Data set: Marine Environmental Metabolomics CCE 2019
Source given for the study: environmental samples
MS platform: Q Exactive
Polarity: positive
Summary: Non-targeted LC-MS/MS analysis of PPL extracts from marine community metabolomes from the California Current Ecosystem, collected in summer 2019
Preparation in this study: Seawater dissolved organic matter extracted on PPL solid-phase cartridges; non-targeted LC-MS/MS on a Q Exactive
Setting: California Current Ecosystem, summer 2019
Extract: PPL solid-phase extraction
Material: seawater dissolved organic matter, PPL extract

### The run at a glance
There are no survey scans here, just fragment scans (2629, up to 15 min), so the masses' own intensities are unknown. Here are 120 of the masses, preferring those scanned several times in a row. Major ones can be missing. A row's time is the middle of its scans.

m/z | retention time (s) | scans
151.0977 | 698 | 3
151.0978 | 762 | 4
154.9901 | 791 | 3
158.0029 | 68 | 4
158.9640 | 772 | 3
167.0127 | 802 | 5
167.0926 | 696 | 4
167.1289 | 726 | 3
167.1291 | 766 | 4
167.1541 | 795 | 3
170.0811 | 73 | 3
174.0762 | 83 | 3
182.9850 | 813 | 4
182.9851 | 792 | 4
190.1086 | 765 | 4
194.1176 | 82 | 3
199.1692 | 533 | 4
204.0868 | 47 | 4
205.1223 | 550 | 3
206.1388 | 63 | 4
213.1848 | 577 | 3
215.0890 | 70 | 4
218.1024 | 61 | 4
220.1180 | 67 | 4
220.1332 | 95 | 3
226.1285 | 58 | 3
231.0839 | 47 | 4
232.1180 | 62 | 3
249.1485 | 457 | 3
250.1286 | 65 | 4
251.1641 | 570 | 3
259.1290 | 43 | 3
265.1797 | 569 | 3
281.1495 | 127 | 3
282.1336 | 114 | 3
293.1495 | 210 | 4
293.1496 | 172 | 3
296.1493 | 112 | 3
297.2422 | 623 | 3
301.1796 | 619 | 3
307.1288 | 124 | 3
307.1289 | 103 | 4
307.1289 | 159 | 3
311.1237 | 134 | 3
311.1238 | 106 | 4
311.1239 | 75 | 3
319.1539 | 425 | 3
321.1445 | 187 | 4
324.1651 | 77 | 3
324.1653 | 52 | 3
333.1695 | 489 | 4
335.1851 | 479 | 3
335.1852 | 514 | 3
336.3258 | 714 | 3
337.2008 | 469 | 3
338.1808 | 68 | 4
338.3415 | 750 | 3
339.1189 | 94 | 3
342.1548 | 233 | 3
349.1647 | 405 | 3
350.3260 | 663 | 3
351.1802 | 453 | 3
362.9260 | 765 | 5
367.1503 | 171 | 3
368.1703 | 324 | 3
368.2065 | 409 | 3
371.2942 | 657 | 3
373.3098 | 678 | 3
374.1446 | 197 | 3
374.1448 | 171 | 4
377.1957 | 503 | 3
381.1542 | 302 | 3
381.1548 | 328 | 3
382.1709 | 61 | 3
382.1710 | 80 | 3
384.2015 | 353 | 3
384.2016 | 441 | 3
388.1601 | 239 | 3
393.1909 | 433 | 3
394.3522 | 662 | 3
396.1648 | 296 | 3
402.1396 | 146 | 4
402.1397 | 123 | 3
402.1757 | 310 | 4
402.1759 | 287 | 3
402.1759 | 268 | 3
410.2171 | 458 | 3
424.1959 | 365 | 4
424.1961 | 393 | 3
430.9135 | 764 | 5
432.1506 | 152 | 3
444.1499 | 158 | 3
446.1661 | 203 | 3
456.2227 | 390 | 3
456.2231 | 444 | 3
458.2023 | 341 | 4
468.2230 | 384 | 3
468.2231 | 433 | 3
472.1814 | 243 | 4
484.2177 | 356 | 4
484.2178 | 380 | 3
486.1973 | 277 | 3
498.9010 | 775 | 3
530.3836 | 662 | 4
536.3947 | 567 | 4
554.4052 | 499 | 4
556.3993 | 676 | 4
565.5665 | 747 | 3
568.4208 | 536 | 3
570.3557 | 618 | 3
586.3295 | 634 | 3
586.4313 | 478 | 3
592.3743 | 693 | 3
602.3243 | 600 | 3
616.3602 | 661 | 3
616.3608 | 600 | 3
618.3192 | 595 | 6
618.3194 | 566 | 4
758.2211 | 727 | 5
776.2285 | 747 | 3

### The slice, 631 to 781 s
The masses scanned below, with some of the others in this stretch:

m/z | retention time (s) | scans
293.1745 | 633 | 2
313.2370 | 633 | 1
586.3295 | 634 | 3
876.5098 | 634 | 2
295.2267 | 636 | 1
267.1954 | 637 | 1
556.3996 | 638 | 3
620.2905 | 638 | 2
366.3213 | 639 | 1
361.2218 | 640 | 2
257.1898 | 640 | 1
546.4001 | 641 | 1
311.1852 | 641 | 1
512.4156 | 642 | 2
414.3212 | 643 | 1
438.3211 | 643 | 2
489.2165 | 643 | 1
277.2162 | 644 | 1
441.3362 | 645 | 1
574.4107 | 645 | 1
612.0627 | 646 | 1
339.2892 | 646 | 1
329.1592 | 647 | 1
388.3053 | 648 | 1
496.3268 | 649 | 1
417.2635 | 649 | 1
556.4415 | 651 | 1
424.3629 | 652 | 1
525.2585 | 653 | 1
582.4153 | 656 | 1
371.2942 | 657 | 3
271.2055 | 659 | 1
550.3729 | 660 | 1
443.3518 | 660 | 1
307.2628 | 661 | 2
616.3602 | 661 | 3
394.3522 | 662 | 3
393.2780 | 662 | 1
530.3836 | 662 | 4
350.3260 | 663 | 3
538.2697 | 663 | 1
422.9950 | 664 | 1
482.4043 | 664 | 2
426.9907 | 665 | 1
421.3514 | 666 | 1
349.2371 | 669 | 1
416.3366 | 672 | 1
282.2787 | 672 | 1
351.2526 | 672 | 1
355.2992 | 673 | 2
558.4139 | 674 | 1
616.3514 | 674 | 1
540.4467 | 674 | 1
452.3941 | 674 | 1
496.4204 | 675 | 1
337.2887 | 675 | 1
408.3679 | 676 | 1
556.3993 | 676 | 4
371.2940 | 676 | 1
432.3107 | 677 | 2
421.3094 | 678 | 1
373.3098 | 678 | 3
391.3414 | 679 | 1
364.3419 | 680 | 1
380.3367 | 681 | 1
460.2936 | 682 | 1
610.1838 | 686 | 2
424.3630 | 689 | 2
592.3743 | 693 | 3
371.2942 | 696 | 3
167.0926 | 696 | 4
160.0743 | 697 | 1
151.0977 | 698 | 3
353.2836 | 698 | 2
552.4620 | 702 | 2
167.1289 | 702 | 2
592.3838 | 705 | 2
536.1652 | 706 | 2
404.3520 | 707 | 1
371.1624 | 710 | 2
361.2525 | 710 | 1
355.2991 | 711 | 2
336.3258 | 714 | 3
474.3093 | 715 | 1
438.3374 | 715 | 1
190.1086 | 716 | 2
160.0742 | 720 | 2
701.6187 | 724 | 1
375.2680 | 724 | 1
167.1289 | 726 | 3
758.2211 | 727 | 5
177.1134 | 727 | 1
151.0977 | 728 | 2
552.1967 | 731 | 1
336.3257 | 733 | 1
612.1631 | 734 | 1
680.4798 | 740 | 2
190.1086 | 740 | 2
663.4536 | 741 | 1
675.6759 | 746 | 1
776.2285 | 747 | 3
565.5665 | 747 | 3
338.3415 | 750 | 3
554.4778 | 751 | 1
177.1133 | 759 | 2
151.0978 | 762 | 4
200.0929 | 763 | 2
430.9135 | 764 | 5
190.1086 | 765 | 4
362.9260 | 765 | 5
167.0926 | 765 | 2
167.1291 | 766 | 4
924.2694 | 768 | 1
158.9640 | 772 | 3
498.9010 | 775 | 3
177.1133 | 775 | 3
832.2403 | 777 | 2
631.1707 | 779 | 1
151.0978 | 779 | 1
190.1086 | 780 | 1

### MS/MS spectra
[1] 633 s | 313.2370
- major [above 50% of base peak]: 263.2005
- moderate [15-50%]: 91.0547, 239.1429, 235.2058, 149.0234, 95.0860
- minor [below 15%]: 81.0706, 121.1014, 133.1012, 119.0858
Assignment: A weak lead: FA 17:2;O2 methyl ester, C18H32O4, [M+H]+. (p = 0.51).
Peaks: 81.0706 C6H9+ | 91.0547 C7H7+ | 95.0860 C7H11+ | 119.0858 C9H11+ | 235.2058 C16H27O+ (loss of C2H6O3) | 263.2005 C17H27O2+

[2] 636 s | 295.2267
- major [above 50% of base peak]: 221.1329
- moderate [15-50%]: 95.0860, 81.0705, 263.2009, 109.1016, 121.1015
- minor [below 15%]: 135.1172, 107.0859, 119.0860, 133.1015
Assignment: Elutes with scan 1, and together they fit one molecule, C18H32O4, as [M+H]+ there and [M+H-H2O]+ here. The ion is then C18H31O3+.
Peaks: 81.0705 C6H9+ | 95.0860 C7H11+ | 107.0859 C8H11+ | 109.1016 C8H13+ | 119.0860 C9H11+ | 135.1172 C10H15+ | 263.2009 C17H27O2+ (loss of CH4O)

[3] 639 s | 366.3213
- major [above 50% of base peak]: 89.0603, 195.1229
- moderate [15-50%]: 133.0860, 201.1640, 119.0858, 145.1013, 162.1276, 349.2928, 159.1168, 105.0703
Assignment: Ion formula C19H44NO5+; adduct and structure open. (p = 0.99). Likely class: Organooxygen compounds.
Peaks: 105.0703 C8H9+ | 119.0858 C9H11+ | 159.1168 C12H15+ | 162.1276 C11H16N+ | 195.1229 C8H19O5+ | 201.1640 C15H21+

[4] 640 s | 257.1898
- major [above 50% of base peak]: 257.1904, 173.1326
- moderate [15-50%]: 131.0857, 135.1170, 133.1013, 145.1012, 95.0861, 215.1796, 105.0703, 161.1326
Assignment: Ion formula C18H25O+; adduct and structure open. (p = 1.00).
Peaks: 95.0861 C7H11+ | 105.0703 C8H9+ | 131.0857 C10H11+ | 135.1170 C10H15+ | 161.1326 C12H17+ (loss of C6H8O) | 173.1326 C13H17+ (loss of C5H8O) | 215.1796 C16H23+ (loss of C2H2O) | 257.1904 C18H25O+ precursor

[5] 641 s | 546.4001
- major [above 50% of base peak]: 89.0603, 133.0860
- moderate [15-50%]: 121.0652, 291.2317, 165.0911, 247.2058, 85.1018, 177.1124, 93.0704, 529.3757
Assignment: Ion formula C29H56NO8+; adduct and structure open. (p = 1.00).
Peaks: 85.1018 C6H13+ | 93.0704 C7H9+ | 121.0652 C8H9O+ | 165.0911 C10H13O2+ | 247.2058 C17H27O+ | 529.3757 C29H53O8+ (loss of NH3)

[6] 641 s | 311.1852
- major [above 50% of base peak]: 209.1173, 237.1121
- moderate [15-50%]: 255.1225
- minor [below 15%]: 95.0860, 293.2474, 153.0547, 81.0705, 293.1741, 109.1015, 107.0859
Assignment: Ion formula probably C17H27O5+. (p = 0.83).
Peaks: 81.0705 C6H9+ | 95.0860 C7H11+ | 107.0859 C8H11+ | 109.1015 C8H13+ | 153.0547 C8H9O3+ | 209.1173 C12H17O3+ | 237.1121 C13H17O4+ (loss of C4H10O)

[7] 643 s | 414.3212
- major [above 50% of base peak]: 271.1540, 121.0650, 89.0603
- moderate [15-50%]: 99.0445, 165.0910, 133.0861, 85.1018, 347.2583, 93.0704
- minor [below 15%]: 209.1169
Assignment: Ion formula C23H44NO5+; adduct and structure open. (p = 1.00).
Peaks: 85.1018 C6H13+ | 93.0704 C7H9+ | 99.0445 C5H7O2+ | 121.0650 C8H9O+ | 165.0910 C10H13O2+ | 271.1540 C14H23O5+ | 347.2583 C22H35O3+

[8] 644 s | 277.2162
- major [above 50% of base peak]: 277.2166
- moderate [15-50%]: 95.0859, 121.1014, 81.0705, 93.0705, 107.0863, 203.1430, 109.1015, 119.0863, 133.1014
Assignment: Ion formula C18H29O2+; adduct and structure open. (p = 1.00).
Peaks: 81.0705 C6H9+ | 93.0705 C7H9+ | 95.0859 C7H11+ | 107.0863 C8H11+ | 109.1015 C8H13+ | 119.0863 C9H11+ | 203.1430 C14H19O+ (loss of C4H10O) | 277.2166 C18H29O2+ precursor

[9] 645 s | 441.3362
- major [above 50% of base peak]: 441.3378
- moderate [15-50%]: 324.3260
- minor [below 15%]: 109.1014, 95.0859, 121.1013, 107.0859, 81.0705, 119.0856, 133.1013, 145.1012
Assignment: Ion formula C29H45O3+; adduct and structure open. (p = 0.97).
Peaks: 81.0705 C6H9+ | 95.0859 C7H11+ | 107.0859 C8H11+ | 109.1014 C8H13+ | 119.0856 C9H11+ | 441.3378 C29H45O3+ precursor

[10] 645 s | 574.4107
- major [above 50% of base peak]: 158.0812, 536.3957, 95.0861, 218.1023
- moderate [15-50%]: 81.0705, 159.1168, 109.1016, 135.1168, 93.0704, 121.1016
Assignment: Ion formula C34H56NO6+; adduct and structure open. (p = 0.99).
Peaks: 81.0705 C6H9+ | 93.0704 C7H9+ | 95.0861 C7H11+ | 109.1016 C8H13+ | 135.1168 C10H15+ | 158.0812 C7H12NO3+ | 159.1168 C12H15+ | 218.1023 C9H16NO5+ | 536.3957 C31H54NO6+ (loss of C3H2)

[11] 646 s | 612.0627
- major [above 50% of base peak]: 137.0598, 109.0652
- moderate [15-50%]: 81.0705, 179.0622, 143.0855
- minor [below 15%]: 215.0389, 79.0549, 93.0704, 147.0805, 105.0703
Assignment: Low-mass fragments fit 147.0805 C10H11O+, 143.0855 C11H11+, 109.0652 C7H9O+, 105.0703 C8H9+, 93.0704 C7H9+, 81.0705 C6H9+, 79.0549 C6H7+. Formula: undetermined. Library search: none.

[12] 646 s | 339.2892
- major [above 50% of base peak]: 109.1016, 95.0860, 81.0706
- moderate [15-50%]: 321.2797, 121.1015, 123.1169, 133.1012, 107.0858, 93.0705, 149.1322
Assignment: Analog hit: FA 20:2 | [M+H]+ | delta +30.0106 | +CH2O. So [M+H]+ of C21H38O3. Treat the relationship as a lead only.
Peaks: 81.0706 C6H9+ | 93.0705 C7H9+ | 95.0860 C7H11+ | 107.0858 C8H11+ | 109.1016 C8H13+ | 123.1169 C9H15+ | 149.1322 C11H17+ | 321.2797 C21H37O2+ (loss of H2O)

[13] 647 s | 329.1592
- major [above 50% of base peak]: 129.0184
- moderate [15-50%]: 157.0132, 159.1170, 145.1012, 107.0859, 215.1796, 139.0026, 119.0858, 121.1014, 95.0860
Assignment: Ion formula C16H25O7+; adduct and structure open. (p = 0.97).
Peaks: 95.0860 C7H11+ | 107.0859 C8H11+ | 119.0858 C9H11+ | 129.0184 C5H5O4+ | 157.0132 C6H5O5+ | 159.1170 C12H15+

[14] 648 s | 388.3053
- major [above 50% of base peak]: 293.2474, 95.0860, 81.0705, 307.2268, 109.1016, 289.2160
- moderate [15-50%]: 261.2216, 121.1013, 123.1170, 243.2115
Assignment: C21H42NO5+; most likely C21H38O5 as [M+NH4]+. No structure assigned. (p = 0.97).
Peaks: 81.0705 C6H9+ | 95.0860 C7H11+ | 109.1016 C8H13+ | 123.1170 C9H15+ | 243.2115 C18H27+ | 261.2216 C18H29O+ | 293.2474 C19H33O2+ | 307.2268 C19H31O3+

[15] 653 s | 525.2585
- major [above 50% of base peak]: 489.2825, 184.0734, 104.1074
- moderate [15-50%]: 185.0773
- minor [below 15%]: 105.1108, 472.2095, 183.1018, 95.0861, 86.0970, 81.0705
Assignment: Losses from the precursor: HCl to 489.2825. Low-mass fragments fit 104.1074 C5H14NO+, 95.0861 C7H11+, 86.0970 C5H12N+, 81.0705 C6H9+. Formula: undetermined. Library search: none.

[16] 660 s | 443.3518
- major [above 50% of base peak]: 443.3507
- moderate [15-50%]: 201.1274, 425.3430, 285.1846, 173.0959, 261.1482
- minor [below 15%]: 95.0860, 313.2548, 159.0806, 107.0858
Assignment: Losses from the precursor: H2O to 425.3430. Low-mass fragments fit 159.0806 C11H11O+, 107.0858 C8H11+, 95.0860 C7H11+. Formula: undetermined. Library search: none.

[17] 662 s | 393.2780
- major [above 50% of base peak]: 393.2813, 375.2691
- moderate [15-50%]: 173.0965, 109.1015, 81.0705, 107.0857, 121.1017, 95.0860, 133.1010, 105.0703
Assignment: Ion formula C27H37O2+; adduct and structure open. (p = 0.97).
Peaks: 81.0705 C6H9+ | 95.0860 C7H11+ | 105.0703 C8H9+ | 107.0857 C8H11+ | 109.1015 C8H13+ | 173.0965 C12H13O+ | 375.2691 C27H35O+ (loss of H2O) | 393.2813 C27H37O2+ precursor

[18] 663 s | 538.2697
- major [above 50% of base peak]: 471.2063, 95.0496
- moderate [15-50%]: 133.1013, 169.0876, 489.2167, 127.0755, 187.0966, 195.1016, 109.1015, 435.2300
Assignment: Low-mass fragments fit 127.0755 C7H11O2+, 109.1015 C8H13+, 95.0496 C6H7O+. Formula: undetermined. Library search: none.

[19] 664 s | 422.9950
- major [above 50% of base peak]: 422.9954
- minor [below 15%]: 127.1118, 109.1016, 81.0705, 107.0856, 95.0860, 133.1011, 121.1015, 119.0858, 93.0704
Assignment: Low-mass fragments fit 127.1118 C8H15O+, 119.0858 C9H11+, 109.1016 C8H13+, 107.0856 C8H11+, 95.0860 C7H11+, 93.0704 C7H9+, 81.0705 C6H9+. Candidate ion formulas, none certain: C14H17BrClN2O6+ 0.35. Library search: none.

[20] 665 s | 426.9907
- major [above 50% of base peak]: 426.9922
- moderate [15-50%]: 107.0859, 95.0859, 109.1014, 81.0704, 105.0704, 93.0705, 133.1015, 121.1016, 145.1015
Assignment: Low-mass fragments fit 109.1014 C8H13+, 107.0859 C8H11+, 105.0704 C8H9+, 95.0859 C7H11+, 93.0705 C7H9+, 81.0704 C6H9+. Formula: undetermined. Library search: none.

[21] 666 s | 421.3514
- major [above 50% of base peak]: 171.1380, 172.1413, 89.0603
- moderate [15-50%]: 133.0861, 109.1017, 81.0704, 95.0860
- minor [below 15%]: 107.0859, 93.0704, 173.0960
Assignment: Ion formula probably C23H49O6+. A better scan would help confirm this. (p = 0.73).
Peaks: 81.0704 C6H9+ | 93.0704 C7H9+ | 95.0860 C7H11+ | 107.0859 C8H11+ | 109.1017 C8H13+ | 171.1380 C10H19O2+
Ranked candidates for C23H48O6 [M+H]+: 0.17 2-[2-[2-[2-(2-tridecoxyethoxy)ethoxy]ethoxy]ethoxy]ethanol, CCCCCCCCCCCCCOCCOCCOCCOCCOCCO | 0.83 something else

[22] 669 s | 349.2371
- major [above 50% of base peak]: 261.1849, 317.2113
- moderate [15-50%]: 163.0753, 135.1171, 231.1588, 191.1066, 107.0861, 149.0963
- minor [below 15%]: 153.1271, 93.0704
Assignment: C21H33O4+; most likely C21H32O4 as [M+H]+. No structure assigned. (p = 0.89).
Peaks: 93.0704 C7H9+ | 107.0861 C8H11+ | 135.1171 C10H15+ | 149.0963 C10H13O+ | 153.1271 C10H17O+ | 163.0753 C10H11O2+ | 191.1066 C12H15O2+ | 261.1849 C17H25O2+ (loss of C4H8O2) | 317.2113 C20H29O3+ (loss of CH4O)

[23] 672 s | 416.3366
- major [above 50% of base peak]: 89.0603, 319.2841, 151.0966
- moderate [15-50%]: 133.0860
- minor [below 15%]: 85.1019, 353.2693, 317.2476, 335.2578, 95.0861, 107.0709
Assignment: C23H46NO5+; most likely C23H42O5 as [M+NH4]+. No structure assigned. (p = 0.87).
Peaks: 85.1019 C6H13+ | 95.0861 C7H11+ | 107.0709 C4H11O3+ | 151.0966 C6H15O4+ | 317.2476 C21H33O2+ | 353.2693 C21H37O4+

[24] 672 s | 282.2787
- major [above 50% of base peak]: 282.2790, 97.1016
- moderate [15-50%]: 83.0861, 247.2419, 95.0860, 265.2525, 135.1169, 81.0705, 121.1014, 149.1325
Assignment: A weak lead: FA 18:1 amide, C18H35NO, [M+H]+. (p = 0.52).
Peaks: 81.0705 C6H9+ | 83.0861 C6H11+ | 95.0860 C7H11+ | 97.1016 C7H13+ | 135.1169 C10H15+ | 149.1325 C11H17+ | 247.2419 C18H31+ (loss of H2O + NH3) | 282.2790 C18H36NO+ precursor

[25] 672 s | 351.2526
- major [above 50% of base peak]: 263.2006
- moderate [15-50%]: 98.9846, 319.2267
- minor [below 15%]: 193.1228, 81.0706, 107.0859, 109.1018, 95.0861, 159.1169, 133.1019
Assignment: C21H35O4+; most likely C21H34O4 as [M+H]+. No structure assigned. (p = 0.89).
Peaks: 81.0706 C6H9+ | 95.0861 C7H11+ | 107.0859 C8H11+ | 109.1018 C8H13+ | 159.1169 C12H15+ | 193.1228 C12H17O2+ | 263.2006 C17H27O2+ (loss of C4H8O2)

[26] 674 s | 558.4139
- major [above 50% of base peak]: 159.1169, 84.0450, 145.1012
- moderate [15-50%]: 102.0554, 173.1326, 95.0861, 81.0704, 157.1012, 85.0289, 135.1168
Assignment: C34H56NO5+; most likely C34H55NO5 as [M+H]+. No structure assigned. (p = 0.85).
Peaks: 81.0704 C6H9+ | 84.0450 C4H6NO+ | 85.0289 C4H5O2+ | 95.0861 C7H11+ | 102.0554 C4H8NO2+ | 135.1168 C10H15+ | 159.1169 C12H15+ | 173.1326 C13H17+

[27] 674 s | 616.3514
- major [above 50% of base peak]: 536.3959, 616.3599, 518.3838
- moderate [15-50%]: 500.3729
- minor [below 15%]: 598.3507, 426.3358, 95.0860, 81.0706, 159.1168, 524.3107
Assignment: Losses from the precursor: SO3 to 536.3959. Candidate ion formulas, none certain: C31H54NO9S+ 0.67. Under C31H54NO9S+: fragment formulas: 536.3959 C31H54NO6+, 159.1168 C12H15+, 95.0860 C7H11+, 81.0706 C6H9+. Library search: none.

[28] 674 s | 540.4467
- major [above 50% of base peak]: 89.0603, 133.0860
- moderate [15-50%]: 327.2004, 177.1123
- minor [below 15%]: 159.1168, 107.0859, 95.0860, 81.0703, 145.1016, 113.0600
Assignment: [M+NH4]+ of C28H58O8; a weak lead is CCCCCCCCCCCCCCOCCOCCOCCOCCOCCOCCOCCO or something close to it. (p = 0.57). Likely class: Organooxygen compounds.
Peaks: 81.0703 C6H9+ | 95.0860 C7H11+ | 107.0859 C8H11+ | 113.0600 C6H9O2+ | 159.1168 C12H15+

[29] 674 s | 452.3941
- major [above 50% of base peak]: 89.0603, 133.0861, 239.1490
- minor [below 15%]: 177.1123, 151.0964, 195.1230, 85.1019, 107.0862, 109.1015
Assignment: Likely CCCCCCCCCCCCCCOCCOCCOCCOCCOCCO or a close isomer (C24H50O6, [M+NH4]+). (p = 0.75). Likely class: Organooxygen compounds.
Peaks: 151.0964 C6H15O4+ | 195.1230 C8H19O5+ | 239.1490 C10H23O6+

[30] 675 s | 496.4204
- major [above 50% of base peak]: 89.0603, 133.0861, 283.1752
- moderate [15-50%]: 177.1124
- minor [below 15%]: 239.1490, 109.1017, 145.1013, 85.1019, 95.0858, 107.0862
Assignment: C26H58NO7+; most likely C26H54O7 as [M+NH4]+. No structure assigned. (p = 0.88).
Peaks: 85.1019 C6H13+ | 95.0858 C7H11+ | 107.0862 C8H11+ | 109.1017 C8H13+ | 239.1490 C10H23O6+ | 283.1752 C12H27O7+

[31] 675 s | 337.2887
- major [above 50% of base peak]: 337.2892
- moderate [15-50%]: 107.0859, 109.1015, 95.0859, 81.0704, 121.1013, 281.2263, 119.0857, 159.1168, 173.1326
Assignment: Ion formula probably C25H37+. (p = 0.77).
Peaks: 81.0704 C6H9+ | 95.0859 C7H11+ | 107.0859 C8H11+ | 109.1015 C8H13+ | 119.0857 C9H11+ | 159.1168 C12H15+ | 173.1326 C13H17+ | 281.2263 C21H29+ (loss of C4H8) | 337.2892 C25H37+ precursor

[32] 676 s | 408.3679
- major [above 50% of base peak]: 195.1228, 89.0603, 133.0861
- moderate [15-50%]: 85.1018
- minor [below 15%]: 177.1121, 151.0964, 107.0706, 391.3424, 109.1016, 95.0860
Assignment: [M+NH4]+ of C22H46O5; a weak lead is 2-[2-[2-(2-tetradecoxyethoxy)ethoxy]ethoxy]ethanol, CCCCCCCCCCCCCCOCCOCCOCCOCCO or something close to it. (p = 0.67). Likely class: Organooxygen compounds.
Peaks: 85.1018 C6H13+ | 95.0860 C7H11+ | 107.0706 C4H11O3+ | 109.1016 C8H13+ | 151.0964 C6H15O4+ | 195.1228 C8H19O5+ | 391.3424 C22H47O5+ (loss of NH3)

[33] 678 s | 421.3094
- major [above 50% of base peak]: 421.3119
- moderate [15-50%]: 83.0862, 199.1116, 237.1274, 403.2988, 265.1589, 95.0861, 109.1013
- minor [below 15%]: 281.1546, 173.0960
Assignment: Ion formula C29H41O2+; adduct and structure open. (p = 0.94).
Peaks: 83.0862 C6H11+ | 95.0861 C7H11+ | 109.1013 C8H13+ | 173.0960 C12H13O+ | 199.1116 C14H15O+ | 237.1274 C17H17O+ | 265.1589 C19H21O+ | 281.1546 C19H21O2+ | 421.3119 C29H41O2+ precursor

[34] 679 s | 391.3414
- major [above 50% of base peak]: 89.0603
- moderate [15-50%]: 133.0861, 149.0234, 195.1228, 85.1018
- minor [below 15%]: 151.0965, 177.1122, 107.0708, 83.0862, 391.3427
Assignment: Comes out with scan 32, and together they fit one molecule, C22H46O5, as [M+NH4]+ there and [M+H]+ here. [M+H]+ of C22H46O5; a weak lead is 2-[2-[2-(2-tetradecoxyethoxy)ethoxy]ethoxy]ethanol, CCCCCCCCCCCCCCOCCOCCOCCOCCO or something close to it. (p = 0.70). Likely class: Organooxygen compounds.
Peaks: 83.0862 C6H11+ | 85.1018 C6H13+ | 107.0708 C4H11O3+ | 151.0965 C6H15O4+ | 195.1228 C8H19O5+ | 391.3427 C22H47O5+ precursor

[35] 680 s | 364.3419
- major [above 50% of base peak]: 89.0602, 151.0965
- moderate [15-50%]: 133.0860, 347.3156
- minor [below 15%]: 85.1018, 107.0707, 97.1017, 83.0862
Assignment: [M+NH4]+ of C20H42O4; a weak lead is 2-[2-(2-tetradecoxyethoxy)ethoxy]ethanol, CCCCCCCCCCCCCCOCCOCCOCCO or something close to it. (p = 0.61).
Peaks: 85.1018 C6H13+ | 107.0707 C4H11O3+ | 151.0965 C6H15O4+ | 347.3156 C20H43O4+ (loss of NH3)

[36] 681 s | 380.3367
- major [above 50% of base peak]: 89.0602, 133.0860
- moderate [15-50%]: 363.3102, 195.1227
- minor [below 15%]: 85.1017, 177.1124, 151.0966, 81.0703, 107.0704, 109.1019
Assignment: Likely 3,6,9,12-Tetraoxatetracosan-1-ol, CCCCCCCCCCCCOCCOCCOCCOCCO or a close isomer (C20H42O5, [M+NH4]+). (p = 0.82). Likely class: Organooxygen compounds.
Peaks: 81.0703 C6H9+ | 85.1017 C6H13+ | 107.0704 C4H11O3+ | 109.1019 C8H13+ | 151.0966 C6H15O4+ | 195.1227 C8H19O5+

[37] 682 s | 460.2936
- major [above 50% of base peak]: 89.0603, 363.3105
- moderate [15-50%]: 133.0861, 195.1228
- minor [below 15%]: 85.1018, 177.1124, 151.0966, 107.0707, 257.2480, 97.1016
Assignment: Likely CCCCCCCCCCCCOCCOCCOCCOCCOS(=O)(=O)O or a close isomer (C20H42O8S, [M+NH4]+). (p = 0.75).
Peaks: 85.1018 C6H13+ | 89.0603 C4H9O2+ | 107.0707 C4H11O3+ | 151.0966 C6H15O4+ | 177.1124 C8H17O4+ | 195.1228 C8H19O5+ | 257.2480 C16H33O2+ | 363.3105 C20H43O5+ (loss of H3NO3S)

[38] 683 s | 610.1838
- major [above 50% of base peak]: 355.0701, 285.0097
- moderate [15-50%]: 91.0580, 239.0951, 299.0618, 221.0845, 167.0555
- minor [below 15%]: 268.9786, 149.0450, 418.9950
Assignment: Reads as siloxane background ion. (p = 0.95)

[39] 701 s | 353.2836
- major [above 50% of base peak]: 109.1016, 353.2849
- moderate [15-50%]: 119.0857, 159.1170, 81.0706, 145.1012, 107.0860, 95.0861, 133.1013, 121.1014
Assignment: Ion formula C25H37O+; adduct and structure open. (p = 1.00). Likely class: Prenol lipids.
Peaks: 81.0706 C6H9+ | 95.0861 C7H11+ | 107.0860 C8H11+ | 109.1016 C8H13+ | 119.0857 C9H11+ | 159.1170 C12H15+ | 353.2849 C25H37O+ precursor

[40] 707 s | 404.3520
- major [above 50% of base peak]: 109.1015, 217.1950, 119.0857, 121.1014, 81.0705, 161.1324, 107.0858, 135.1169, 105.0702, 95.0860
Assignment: Ion formula C26H46NO2+; adduct and structure open. (p = 0.99).
Peaks: 81.0705 C6H9+ | 95.0860 C7H11+ | 105.0702 C8H9+ | 107.0858 C8H11+ | 109.1015 C8H13+ | 119.0857 C9H11+ | 135.1169 C10H15+ | 161.1324 C12H17+ | 217.1950 C16H25+

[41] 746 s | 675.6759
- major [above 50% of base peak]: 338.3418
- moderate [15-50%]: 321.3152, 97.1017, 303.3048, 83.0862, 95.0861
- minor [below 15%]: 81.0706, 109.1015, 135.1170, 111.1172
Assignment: Ion formula C44H87N2O2+; adduct and structure open. (p = 0.99). Likely class: Fatty Acyls.
Peaks: 81.0706 C6H9+ | 83.0862 C6H11+ | 95.0861 C7H11+ | 97.1017 C7H13+ | 109.1015 C8H13+ | 111.1172 C8H15+ | 135.1170 C10H15+ | 303.3048 C22H39+ | 321.3152 C22H41O+ | 338.3418 C22H44NO+

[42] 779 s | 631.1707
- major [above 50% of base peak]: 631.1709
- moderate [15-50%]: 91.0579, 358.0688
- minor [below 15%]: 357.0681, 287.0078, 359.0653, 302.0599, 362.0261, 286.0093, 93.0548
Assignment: Low-mass fragments fit 93.0548 C3H9O3+. Formula: undetermined. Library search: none.

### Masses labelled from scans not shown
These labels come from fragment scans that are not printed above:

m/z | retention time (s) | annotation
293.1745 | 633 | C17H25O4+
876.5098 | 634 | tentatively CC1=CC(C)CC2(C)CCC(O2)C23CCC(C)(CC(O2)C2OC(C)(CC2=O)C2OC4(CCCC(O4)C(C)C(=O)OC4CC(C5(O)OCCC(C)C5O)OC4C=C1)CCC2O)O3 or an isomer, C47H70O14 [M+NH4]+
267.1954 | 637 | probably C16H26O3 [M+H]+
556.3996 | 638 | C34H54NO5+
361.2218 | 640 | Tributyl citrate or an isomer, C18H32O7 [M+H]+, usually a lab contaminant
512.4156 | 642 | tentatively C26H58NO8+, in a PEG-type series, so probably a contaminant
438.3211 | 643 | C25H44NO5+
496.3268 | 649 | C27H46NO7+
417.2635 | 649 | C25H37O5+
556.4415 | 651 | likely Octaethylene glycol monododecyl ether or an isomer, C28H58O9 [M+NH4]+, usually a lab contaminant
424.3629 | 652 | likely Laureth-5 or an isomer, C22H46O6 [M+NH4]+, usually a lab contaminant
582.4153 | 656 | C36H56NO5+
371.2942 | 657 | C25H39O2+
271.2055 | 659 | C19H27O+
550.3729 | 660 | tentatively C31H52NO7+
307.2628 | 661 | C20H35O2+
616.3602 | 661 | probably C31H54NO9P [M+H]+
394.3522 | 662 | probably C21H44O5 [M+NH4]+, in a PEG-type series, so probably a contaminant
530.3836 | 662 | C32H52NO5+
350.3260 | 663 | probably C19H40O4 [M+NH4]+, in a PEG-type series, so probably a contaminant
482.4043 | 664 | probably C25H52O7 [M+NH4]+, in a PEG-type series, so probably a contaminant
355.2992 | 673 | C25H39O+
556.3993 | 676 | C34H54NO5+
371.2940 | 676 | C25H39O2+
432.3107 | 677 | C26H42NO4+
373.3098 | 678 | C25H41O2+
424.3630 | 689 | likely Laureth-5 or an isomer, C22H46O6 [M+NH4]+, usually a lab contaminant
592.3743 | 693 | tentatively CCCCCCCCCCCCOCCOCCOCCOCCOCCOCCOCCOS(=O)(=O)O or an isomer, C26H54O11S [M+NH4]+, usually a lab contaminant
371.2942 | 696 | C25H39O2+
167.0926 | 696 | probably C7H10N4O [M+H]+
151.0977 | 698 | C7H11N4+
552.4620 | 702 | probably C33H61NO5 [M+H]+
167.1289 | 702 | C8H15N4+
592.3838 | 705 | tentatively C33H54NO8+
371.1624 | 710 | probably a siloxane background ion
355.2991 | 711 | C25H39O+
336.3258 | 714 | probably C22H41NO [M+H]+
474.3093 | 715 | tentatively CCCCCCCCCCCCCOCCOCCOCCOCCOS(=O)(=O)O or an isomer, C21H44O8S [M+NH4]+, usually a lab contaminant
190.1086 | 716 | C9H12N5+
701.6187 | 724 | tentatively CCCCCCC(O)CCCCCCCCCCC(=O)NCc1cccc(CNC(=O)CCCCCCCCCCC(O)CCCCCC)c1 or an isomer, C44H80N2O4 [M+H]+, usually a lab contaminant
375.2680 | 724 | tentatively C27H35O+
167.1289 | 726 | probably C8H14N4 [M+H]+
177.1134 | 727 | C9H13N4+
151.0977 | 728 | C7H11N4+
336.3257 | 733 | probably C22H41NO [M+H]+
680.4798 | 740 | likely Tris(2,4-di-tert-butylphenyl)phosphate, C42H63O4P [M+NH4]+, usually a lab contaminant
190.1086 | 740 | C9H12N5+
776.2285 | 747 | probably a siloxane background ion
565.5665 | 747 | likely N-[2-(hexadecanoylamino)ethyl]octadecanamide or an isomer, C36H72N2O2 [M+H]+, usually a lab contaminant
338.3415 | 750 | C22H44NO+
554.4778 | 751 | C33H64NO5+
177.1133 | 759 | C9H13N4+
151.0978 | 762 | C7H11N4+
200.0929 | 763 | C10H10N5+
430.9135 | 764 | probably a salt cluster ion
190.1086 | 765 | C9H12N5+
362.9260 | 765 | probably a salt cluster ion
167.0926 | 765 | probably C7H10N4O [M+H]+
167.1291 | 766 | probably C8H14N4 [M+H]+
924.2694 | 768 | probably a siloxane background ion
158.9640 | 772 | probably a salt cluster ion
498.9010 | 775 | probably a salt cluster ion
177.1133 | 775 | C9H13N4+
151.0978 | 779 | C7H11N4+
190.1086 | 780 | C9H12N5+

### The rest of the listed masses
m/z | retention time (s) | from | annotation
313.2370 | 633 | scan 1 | tentatively FA 17:2;O2 methyl ester, C18H32O4 [M+H]+
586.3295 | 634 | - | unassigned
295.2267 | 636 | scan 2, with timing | probably [M+H-H2O]+ of the molecule that gives 313.2370 (tentatively FA 17:2;O2 methyl ester)
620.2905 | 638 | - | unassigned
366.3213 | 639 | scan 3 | C19H44NO5+
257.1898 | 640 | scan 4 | C18H25O+
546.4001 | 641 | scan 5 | C29H56NO8+
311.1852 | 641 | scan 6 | tentatively C17H27O5+
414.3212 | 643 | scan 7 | C23H44NO5+
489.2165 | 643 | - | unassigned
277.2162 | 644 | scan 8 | C18H29O2+
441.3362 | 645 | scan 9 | C29H45O3+
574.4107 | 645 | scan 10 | C34H56NO6+
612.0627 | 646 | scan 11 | unassigned
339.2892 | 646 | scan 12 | probably C21H38O3 [M+H]+
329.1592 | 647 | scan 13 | C16H25O7+
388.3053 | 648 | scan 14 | probably C21H38O5 [M+NH4]+
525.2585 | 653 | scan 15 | unassigned
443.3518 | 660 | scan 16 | unassigned
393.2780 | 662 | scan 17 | C27H37O2+
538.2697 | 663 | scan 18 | unassigned
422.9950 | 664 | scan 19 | unassigned
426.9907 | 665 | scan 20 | unassigned
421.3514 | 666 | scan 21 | tentatively C23H49O6+
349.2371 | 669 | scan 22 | probably C21H32O4 [M+H]+
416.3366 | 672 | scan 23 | probably C23H42O5 [M+NH4]+
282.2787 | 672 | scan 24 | tentatively FA 18:1 amide, C18H35NO [M+H]+, usually a lab contaminant
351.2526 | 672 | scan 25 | probably C21H34O4 [M+H]+
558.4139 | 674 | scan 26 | probably C34H55NO5 [M+H]+
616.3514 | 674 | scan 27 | unassigned
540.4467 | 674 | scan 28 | tentatively CCCCCCCCCCCCCCOCCOCCOCCOCCOCCOCCOCCO or an isomer, C28H58O8 [M+NH4]+, usually a lab contaminant
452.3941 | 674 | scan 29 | likely CCCCCCCCCCCCCCOCCOCCOCCOCCOCCO or an isomer, C24H50O6 [M+NH4]+, usually a lab contaminant
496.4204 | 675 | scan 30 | probably C26H54O7 [M+NH4]+, in a PEG-type series, so probably a contaminant
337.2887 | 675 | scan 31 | tentatively C25H37+
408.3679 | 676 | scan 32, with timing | probably [M+NH4]+ of the molecule that gives 391.3414 (C22H46O5), usually a lab contaminant
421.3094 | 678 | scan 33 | C29H41O2+
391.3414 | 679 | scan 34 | tentatively 2-[2-[2-(2-tetradecoxyethoxy)ethoxy]ethoxy]ethanol or an isomer, C22H46O5 [M+H]+, usually a lab contaminant
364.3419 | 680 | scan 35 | tentatively 2-[2-(2-tetradecoxyethoxy)ethoxy]ethanol or an isomer, C20H42O4 [M+NH4]+, usually a lab contaminant
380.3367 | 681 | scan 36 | likely 3,6,9,12-Tetraoxatetracosan-1-ol or an isomer, C20H42O5 [M+NH4]+, usually a lab contaminant
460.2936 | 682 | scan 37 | likely CCCCCCCCCCCCOCCOCCOCCOCCOS(=O)(=O)O or an isomer, C20H42O8S [M+NH4]+, usually a lab contaminant
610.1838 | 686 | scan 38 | probably a siloxane background ion
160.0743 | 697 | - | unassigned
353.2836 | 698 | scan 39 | C25H37O+
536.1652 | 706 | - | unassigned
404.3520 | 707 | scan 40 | C26H46NO2+
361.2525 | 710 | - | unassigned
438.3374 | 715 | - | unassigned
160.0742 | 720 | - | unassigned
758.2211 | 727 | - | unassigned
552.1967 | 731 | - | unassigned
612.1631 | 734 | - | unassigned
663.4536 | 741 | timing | probably [M+H]+ of the molecule that gives 680.4798 (likely Tris(2,4-di-tert-butylphenyl)phosphate), usually a lab contaminant
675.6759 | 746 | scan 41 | C44H87N2O2+
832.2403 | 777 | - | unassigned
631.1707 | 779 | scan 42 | unassigned

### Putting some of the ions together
- At 633 s, 2 masses probably come from one molecule, tentatively FA 17:2;O2 methyl ester (C18H32O4): 313.2370 [M+H]+ and 295.2267 [M+H-H2O]+.
- At 679 s, 2 masses probably come from one molecule, tentatively 2-[2-[2-(2-tetradecoxyethoxy)ethoxy]ethoxy]ethanol or an isomer (C22H46O5), usually a lab contaminant: 391.3414 [M+H]+ and 408.3679 [M+NH4]+.
- At 740 s, 2 masses probably come from one molecule, likely Tris(2,4-di-tert-butylphenyl)phosphate (C42H63O4P), usually a lab contaminant: 680.4798 [M+NH4]+ and 663.4536 [M+H]+.